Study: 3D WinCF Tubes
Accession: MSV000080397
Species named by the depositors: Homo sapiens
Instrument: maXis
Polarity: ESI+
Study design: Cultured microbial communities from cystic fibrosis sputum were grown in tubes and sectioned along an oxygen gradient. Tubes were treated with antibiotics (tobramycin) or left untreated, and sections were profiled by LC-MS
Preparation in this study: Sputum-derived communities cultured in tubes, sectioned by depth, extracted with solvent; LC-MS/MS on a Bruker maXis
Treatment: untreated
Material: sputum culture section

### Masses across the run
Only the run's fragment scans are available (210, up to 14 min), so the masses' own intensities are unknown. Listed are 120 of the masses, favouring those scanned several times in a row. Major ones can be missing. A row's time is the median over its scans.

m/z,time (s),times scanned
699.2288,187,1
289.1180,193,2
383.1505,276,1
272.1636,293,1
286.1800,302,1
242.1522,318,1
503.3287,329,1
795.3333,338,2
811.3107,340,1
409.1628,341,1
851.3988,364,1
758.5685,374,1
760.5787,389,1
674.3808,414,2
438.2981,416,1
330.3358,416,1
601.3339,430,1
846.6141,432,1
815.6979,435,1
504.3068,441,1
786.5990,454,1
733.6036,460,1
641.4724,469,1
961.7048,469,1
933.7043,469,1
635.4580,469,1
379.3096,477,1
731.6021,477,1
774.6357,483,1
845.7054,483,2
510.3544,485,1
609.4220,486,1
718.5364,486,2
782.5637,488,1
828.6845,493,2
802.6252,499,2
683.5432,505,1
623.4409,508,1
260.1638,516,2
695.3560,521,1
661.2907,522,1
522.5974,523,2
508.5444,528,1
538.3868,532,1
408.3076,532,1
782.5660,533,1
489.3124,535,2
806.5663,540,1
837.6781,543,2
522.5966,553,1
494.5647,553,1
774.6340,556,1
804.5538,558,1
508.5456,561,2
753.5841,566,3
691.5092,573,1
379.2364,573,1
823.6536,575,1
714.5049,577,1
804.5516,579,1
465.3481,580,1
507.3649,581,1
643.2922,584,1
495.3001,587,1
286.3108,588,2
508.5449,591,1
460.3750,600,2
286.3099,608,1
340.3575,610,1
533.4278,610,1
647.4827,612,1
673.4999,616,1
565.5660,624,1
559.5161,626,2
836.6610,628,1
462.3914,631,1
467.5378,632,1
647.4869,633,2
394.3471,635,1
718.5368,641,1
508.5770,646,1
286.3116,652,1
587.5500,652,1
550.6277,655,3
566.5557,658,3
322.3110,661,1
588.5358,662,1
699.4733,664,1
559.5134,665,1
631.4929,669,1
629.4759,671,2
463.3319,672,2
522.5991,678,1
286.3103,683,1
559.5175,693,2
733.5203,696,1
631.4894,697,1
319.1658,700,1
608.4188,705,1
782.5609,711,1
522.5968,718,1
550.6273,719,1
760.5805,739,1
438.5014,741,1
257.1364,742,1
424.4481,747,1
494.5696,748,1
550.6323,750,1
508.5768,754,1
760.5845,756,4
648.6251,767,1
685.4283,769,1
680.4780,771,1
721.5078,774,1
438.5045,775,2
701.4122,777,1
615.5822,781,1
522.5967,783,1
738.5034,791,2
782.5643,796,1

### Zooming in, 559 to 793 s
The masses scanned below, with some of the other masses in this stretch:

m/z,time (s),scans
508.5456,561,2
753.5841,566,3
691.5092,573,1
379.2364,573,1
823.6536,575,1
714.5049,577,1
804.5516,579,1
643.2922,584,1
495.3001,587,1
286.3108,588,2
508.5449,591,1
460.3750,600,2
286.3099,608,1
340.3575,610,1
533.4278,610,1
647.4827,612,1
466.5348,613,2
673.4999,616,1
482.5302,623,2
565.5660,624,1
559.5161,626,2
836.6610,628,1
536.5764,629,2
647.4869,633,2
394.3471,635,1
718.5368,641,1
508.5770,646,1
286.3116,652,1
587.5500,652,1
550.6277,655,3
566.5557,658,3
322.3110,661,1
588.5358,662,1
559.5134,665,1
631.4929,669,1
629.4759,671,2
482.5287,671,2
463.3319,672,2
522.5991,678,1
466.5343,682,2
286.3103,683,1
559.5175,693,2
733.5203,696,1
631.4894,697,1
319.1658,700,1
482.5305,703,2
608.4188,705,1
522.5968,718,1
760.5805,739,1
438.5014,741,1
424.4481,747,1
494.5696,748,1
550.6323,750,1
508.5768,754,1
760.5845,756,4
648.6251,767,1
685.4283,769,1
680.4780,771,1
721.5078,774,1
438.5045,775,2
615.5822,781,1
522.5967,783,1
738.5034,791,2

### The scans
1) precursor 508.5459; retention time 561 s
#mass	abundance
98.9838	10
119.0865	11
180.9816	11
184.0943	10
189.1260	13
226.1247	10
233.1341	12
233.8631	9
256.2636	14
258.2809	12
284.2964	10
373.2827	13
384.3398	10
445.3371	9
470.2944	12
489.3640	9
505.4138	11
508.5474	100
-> Best ion formula, uncertain: C34H70NO+. A better scan would help confirm this.

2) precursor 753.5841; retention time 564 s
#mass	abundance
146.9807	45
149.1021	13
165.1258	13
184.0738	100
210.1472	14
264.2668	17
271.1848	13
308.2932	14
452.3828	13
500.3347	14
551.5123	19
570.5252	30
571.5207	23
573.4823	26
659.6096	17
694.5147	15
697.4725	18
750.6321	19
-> Best ion formula, uncertain: C43H82N2O6P+. A better scan would help confirm this. Estimated probability 0.60.
Peak formulas, by exact mass: 165.1258 = C11H17O+; 210.1472 = C12H20NO2+; 264.2668 = C18H34N+; 308.2932 = C20H38NO+; 452.3828 = C24H55NO4P+; 570.5252 = C38H68NO2+; 659.6096 = C42H79N2O3+ (CH3O3P lost); 694.5147 = C40H73NO6P+ (C3H9N lost)

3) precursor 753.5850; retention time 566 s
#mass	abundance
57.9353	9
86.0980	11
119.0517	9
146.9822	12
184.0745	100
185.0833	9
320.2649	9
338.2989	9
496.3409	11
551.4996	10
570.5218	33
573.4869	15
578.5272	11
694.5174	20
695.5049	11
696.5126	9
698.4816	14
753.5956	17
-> Best ion formula, uncertain: C43H82N2O6P+. A better scan would help confirm this. Estimated probability 0.62.
Peak formulas, by exact mass: 570.5218 = C38H68NO2+; 694.5174 = C40H73NO6P+ (C3H9N lost); 695.5049 = C39H72N2O6P+ (C4H10 lost); 753.5956 = C43H82N2O6P+ (precursor)

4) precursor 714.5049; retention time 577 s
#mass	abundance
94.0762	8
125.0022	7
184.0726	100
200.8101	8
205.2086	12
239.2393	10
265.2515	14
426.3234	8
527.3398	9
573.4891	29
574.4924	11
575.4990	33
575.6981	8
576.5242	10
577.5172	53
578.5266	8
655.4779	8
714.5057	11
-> Composition C39H73NO8P+; not identified further. Estimated probability 0.95. Likely class: Glycerophospholipids.
Peak formulas, by exact mass: 184.0726 = C5H15NO4P+; 265.2515 = C18H33O+; 573.4891 = C37H65O4+; 575.4990 = C37H67O4+; 577.5172 = C37H69O4+; 714.5057 = C39H73NO8P+ (precursor)

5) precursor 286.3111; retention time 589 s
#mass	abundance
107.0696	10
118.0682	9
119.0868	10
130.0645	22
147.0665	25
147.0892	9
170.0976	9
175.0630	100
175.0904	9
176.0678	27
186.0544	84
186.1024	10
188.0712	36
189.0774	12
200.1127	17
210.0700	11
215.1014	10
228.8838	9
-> No confident match or formula.

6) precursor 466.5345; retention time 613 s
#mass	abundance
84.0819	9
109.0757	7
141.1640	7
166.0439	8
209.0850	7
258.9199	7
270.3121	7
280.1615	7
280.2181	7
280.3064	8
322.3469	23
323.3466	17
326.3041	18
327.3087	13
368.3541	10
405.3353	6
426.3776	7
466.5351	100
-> Best ion formula, uncertain: C32H68N+.

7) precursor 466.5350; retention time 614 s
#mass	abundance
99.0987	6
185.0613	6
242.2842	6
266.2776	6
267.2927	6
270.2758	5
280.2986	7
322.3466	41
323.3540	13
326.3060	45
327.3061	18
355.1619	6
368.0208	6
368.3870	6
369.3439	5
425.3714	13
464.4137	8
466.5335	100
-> Best ion formula, uncertain: C32H68N+. Much of the strong signal is not assigned to this ion.

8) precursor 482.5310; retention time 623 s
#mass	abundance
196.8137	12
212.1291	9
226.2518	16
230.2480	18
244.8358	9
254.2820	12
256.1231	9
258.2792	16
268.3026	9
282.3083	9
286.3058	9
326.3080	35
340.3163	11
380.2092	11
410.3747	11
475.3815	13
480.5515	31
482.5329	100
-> No annotation.

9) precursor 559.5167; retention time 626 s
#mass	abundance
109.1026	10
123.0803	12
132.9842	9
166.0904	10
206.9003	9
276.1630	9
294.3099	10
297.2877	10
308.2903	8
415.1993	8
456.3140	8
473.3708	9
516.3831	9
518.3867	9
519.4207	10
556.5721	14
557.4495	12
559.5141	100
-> Best ion formula, uncertain: C34H68N2NaO2+. This ion alone may not settle the call.

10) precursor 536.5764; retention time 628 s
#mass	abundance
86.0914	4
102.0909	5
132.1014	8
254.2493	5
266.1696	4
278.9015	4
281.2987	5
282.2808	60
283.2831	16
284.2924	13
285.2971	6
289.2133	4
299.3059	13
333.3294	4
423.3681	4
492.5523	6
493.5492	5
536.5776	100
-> Best ion formula, uncertain: C36H74NO+. A better scan would help confirm this.

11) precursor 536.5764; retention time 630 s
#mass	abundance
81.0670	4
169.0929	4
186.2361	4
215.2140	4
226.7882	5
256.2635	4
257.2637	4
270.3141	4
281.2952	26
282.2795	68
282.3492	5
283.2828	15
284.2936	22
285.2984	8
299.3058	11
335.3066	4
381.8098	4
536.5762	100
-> Best ion formula, uncertain: C36H74NO+. Estimated probability 0.79.
Peak formulas, by exact mass: 256.2635 = C16H34NO+; 270.3141 = C18H40N+; 282.2795 = C18H36NO+; 284.2936 = C18H38NO+; 536.5762 = C36H74NO+ (precursor)
Candidates for C36H73NO [M+H]+, with the chance of each: N-octadecyloctadecan-1-imine oxide, CCCCCCCCCCCCCCCCCC=[N+]([O-])CCCCCCCCCCCCCCCCCC (26%); N-octadecyloctadecanamide, CCCCCCCCCCCCCCCCCCNC(=O)CCCCCCCCCCCCCCCCC (18%); 16-methyl-N-(16-methylheptadecyl)heptadecanamide, CC(C)CCCCCCCCCCCCCCCNC(=O)CCCCCCCCCCCCCCC(C)C (9%); none of these (47%)

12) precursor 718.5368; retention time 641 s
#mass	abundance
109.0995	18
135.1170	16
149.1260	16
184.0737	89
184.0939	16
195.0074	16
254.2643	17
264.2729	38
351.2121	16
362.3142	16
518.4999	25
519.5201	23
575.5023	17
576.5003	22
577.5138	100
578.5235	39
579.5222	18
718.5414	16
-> Composition C39H77NO8P+; not identified further. Estimated probability 0.98. Likely class: Glycerophospholipids.
Peak formulas, by exact mass: 109.0995 = C8H13+; 135.1170 = C10H15+; 575.5023 = C37H67O4+; 577.5138 = C37H69O4+; 578.5235 = C33H73NO4P+; 718.5414 = C39H77NO8P+ (precursor)

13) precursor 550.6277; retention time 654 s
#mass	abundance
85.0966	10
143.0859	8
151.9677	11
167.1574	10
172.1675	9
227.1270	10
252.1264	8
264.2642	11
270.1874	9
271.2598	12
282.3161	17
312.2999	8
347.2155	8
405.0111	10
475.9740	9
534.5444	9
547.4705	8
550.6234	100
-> Best ion formula, uncertain: C38H80N+.

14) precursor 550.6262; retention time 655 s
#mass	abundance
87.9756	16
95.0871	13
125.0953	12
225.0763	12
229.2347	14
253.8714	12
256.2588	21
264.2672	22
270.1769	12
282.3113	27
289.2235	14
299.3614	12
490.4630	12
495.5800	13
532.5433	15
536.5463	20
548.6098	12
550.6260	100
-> Best ion formula, uncertain: C38H80N+. A better scan would help confirm this. Much of the strong signal is not assigned to this ion.

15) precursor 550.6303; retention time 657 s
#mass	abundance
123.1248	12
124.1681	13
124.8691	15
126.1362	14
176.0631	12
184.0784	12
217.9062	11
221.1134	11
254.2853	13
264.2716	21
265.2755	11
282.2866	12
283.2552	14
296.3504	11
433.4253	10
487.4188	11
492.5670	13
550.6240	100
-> Best ion formula, uncertain: C38H80N+. A better scan would help confirm this. Much of the strong signal is not assigned to this ion.

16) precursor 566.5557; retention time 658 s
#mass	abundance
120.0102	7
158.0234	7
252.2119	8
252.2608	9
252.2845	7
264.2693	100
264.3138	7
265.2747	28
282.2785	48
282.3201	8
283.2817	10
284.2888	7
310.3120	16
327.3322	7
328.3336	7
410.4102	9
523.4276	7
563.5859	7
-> Likely the lipid Cer 36:1;O2 (C36H71NO3, [M+H]+). A better scan would help confirm this. Estimated probability 0.70.
Peak formulas, by exact mass: 264.2693 = C18H34N+; 282.2785 = C18H36NO+; 310.3120 = C20H40NO+

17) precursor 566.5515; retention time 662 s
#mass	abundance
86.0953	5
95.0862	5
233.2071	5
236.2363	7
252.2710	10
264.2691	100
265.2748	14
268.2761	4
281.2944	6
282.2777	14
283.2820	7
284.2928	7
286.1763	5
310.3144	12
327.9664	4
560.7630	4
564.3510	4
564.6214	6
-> Cer 18:1;O2/18:0, C36H71NO3, [M+H]+; ceramide by its class-specific fragments.
Peak formulas, by exact mass: 95.0862 = C7H11+; 236.2363 = C16H30N+; 264.2691 = C18H34N+; 282.2777 = C18H36NO+; 284.2928 = C18H38NO+

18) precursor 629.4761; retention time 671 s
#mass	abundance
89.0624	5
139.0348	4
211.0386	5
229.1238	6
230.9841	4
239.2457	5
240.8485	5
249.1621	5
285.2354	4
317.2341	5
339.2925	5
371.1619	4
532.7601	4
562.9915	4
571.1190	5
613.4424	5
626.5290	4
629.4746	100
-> Best ion formula, uncertain: C37H66NaO6+. This ion alone may not settle the call.

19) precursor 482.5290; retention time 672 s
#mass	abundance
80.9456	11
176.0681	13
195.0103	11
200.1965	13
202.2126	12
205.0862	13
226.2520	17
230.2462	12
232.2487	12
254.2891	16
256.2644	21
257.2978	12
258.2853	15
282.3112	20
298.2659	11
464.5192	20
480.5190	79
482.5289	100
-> Composition C32H68NO+; not identified further. A better scan would help confirm this. Much of the strong signal is not assigned to this ion.

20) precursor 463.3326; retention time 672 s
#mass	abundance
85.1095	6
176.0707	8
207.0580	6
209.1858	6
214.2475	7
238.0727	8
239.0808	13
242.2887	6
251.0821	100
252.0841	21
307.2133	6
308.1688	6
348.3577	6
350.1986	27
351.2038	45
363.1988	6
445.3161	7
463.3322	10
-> C30H43N2O2+; most likely C30H42N2O2 as [M+H]+. No structure assigned. Estimated probability 0.79.
Peak formulas, by exact mass: 176.0707 = C10H10NO2+; 239.0808 = C14H11N2O2+; 251.0821 = C15H11N2O2+; 307.2133 = C21H27N2+; 351.2038 = C22H27N2O2+; 445.3161 = C30H41N2O+ (H2O lost); 463.3322 = C30H43N2O2+ (precursor)
Candidates for C30H42N2O2 [M+H]+, with the chance of each: 1,4-bis(octylamino)anthracene-9,10-dione, CCCCCCCCNc1ccc(NCCCCCCCC)c2c1C(=O)c1ccccc1C2=O (38%); 1,4-bis(2-ethylhexylamino)anthracene-9,10-dione, CCCCC(CC)CNc1ccc(NCC(CC)CCCC)c2c1C(=O)c1ccccc1C2=O (16%); 1-(2-ethylhexylamino)-4-(octylamino)anthracene-9,10-dione, CCCCCCCCNc1ccc(NCC(CC)CCCC)c2c1C(=O)c1ccccc1C2=O (4%); none of these (42%)

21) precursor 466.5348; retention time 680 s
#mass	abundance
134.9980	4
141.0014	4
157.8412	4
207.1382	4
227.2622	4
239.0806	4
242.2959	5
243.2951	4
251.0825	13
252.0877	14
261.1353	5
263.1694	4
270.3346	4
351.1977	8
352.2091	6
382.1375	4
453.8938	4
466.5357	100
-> Best ion formula, uncertain: C32H68N+.

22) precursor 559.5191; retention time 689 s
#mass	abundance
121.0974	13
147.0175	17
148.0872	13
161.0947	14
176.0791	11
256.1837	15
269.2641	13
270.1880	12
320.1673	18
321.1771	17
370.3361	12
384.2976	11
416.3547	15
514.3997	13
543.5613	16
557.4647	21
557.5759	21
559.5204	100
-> Best ion formula, uncertain: C34H68N2NaO2+. This ion alone may not settle the call.

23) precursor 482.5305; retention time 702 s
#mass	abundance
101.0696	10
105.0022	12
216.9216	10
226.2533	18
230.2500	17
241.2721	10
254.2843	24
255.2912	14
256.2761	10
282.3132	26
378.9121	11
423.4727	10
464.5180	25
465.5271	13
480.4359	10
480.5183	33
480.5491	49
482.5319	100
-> Neutral losses: H2O to 464.5180. Fragments with one fitting formula: 101.0696 C4H9N2O+.

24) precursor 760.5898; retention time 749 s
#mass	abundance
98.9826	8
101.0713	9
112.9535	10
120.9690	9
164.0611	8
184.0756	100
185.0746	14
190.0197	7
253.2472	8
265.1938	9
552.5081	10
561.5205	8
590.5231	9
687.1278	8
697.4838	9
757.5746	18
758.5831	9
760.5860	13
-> Likely the lipid PC 34:1 (C42H82NO8P, [M+H]+). A better scan would help confirm this. Estimated probability 0.76.
Peak formulas, by exact mass: 98.9826 = H4O4P+; 120.9690 = C2H2O4P+; 184.0756 = C12H10NO+; 561.5205 = C37H69O3+

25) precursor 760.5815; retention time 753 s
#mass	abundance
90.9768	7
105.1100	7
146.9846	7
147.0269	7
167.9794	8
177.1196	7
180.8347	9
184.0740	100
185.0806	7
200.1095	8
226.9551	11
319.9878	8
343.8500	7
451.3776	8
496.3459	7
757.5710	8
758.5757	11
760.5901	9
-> Likely the lipid PC 34:1 (C42H82NO8P, [M+H]+). Estimated probability 0.74.
Peak formulas, by exact mass: 146.9846 = C4H4O4P+; 147.0269 = C5H7O5+; 185.0806 = C9H13O4+; 451.3776 = C28H51O4+; 760.5901 = C42H83NO8P+ (precursor)

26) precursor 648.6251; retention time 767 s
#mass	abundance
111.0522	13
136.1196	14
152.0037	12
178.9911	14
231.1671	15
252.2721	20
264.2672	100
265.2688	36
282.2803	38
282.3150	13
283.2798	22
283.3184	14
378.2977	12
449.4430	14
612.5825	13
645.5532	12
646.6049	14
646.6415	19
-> [M+H]+ of Cer 18:1;O2/24:1, C42H81NO3 (rule-based lipid annotation).
Peak formulas, by exact mass: 264.2672 = C18H34N+; 282.2803 = C18H36NO+; 282.3150 = C19H40N+

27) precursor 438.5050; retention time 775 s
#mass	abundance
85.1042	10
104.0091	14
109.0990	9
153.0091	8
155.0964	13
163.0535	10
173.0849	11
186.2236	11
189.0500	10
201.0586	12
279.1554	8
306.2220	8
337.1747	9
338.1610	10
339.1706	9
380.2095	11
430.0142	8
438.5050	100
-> Best ion formula, uncertain: C30H64N+. A better scan would help confirm this.

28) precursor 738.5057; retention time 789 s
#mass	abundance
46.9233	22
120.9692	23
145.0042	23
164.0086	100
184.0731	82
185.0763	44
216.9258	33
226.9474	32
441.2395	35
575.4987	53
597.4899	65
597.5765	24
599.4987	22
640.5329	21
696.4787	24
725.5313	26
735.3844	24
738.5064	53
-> Best ion formula, uncertain: C39H74NNaO8P+. A better scan would help confirm this.

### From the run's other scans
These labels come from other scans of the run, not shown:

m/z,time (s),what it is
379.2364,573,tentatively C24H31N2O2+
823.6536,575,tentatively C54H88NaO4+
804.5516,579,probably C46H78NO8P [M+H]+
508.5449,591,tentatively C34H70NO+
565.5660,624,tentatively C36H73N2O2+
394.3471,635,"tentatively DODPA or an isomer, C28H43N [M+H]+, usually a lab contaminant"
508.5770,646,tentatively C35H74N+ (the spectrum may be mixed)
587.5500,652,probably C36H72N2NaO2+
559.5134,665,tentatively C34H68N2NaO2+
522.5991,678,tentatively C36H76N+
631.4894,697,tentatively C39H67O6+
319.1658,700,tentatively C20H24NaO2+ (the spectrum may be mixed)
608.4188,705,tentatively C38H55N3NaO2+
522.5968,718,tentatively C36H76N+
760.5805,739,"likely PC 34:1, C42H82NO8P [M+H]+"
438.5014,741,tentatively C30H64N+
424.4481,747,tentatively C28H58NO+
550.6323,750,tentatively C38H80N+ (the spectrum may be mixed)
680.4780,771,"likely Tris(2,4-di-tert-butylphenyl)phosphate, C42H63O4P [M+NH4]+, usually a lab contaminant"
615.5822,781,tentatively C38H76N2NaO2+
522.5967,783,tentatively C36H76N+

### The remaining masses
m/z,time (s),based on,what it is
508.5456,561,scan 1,tentatively C34H70NO+
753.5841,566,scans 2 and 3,tentatively C43H82N2O6P+
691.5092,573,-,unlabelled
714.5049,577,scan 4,C39H73NO8P+
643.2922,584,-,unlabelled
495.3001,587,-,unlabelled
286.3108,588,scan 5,unlabelled
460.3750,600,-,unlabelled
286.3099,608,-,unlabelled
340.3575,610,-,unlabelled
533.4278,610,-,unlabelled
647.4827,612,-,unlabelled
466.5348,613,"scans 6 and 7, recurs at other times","tentatively C32H68N+ (perhaps background, or a peak's tail)"
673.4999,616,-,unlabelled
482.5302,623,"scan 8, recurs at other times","unlabelled (perhaps background, or a peak's tail)"
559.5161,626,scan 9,tentatively C34H68N2NaO2+
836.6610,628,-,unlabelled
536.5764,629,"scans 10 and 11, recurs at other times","tentatively C36H74NO+ (perhaps background, or a peak's tail)"
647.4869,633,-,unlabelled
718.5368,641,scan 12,C39H77NO8P+
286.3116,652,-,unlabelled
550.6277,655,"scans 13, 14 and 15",tentatively C38H80N+
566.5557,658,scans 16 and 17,"likely Cer 36:1;O2, C36H71NO3 [M+H]+"
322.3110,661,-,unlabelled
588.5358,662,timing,probably [M+Na]+ of the molecule that gives 566.5557 (likely Cer 36:1;O2)
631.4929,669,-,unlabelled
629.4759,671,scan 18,tentatively C37H66NaO6+
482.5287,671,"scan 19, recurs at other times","probably C32H68NO+ (the spectrum may be mixed) (perhaps background, or a peak's tail)"
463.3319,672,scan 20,probably C30H42N2O2 [M+H]+
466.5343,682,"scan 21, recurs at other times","tentatively C32H68N+ (perhaps background, or a peak's tail)"
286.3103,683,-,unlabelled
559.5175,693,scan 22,tentatively C34H68N2NaO2+
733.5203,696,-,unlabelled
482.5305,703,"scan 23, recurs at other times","unlabelled (perhaps background, or a peak's tail)"
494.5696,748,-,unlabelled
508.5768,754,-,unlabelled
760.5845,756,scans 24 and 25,"likely PC 34:1, C42H82NO8P [M+H]+"
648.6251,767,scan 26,"Cer 18:1;O2/24:1, C42H81NO3 [M+H]+"
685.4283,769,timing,"probably [M+Na]+ of the molecule that gives 680.4780 (likely Tris(2,4-di-tert-butylphenyl)phosphate), usually a lab contaminant"
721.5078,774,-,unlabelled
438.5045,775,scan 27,tentatively C30H64N+
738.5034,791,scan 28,tentatively C39H74NNaO8P+

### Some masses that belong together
- At 658 s, 2 masses probably come from one molecule, likely Cer 36:1;O2 (C36H71NO3): 566.5557 [M+H]+ and 588.5358 [M+Na]+.
- At 771 s, 2 masses probably come from one molecule, likely Tris(2,4-di-tert-butylphenyl)phosphate (C42H63O4P), usually a lab contaminant: 680.4780 [M+NH4]+ and 685.4283 [M+Na]+.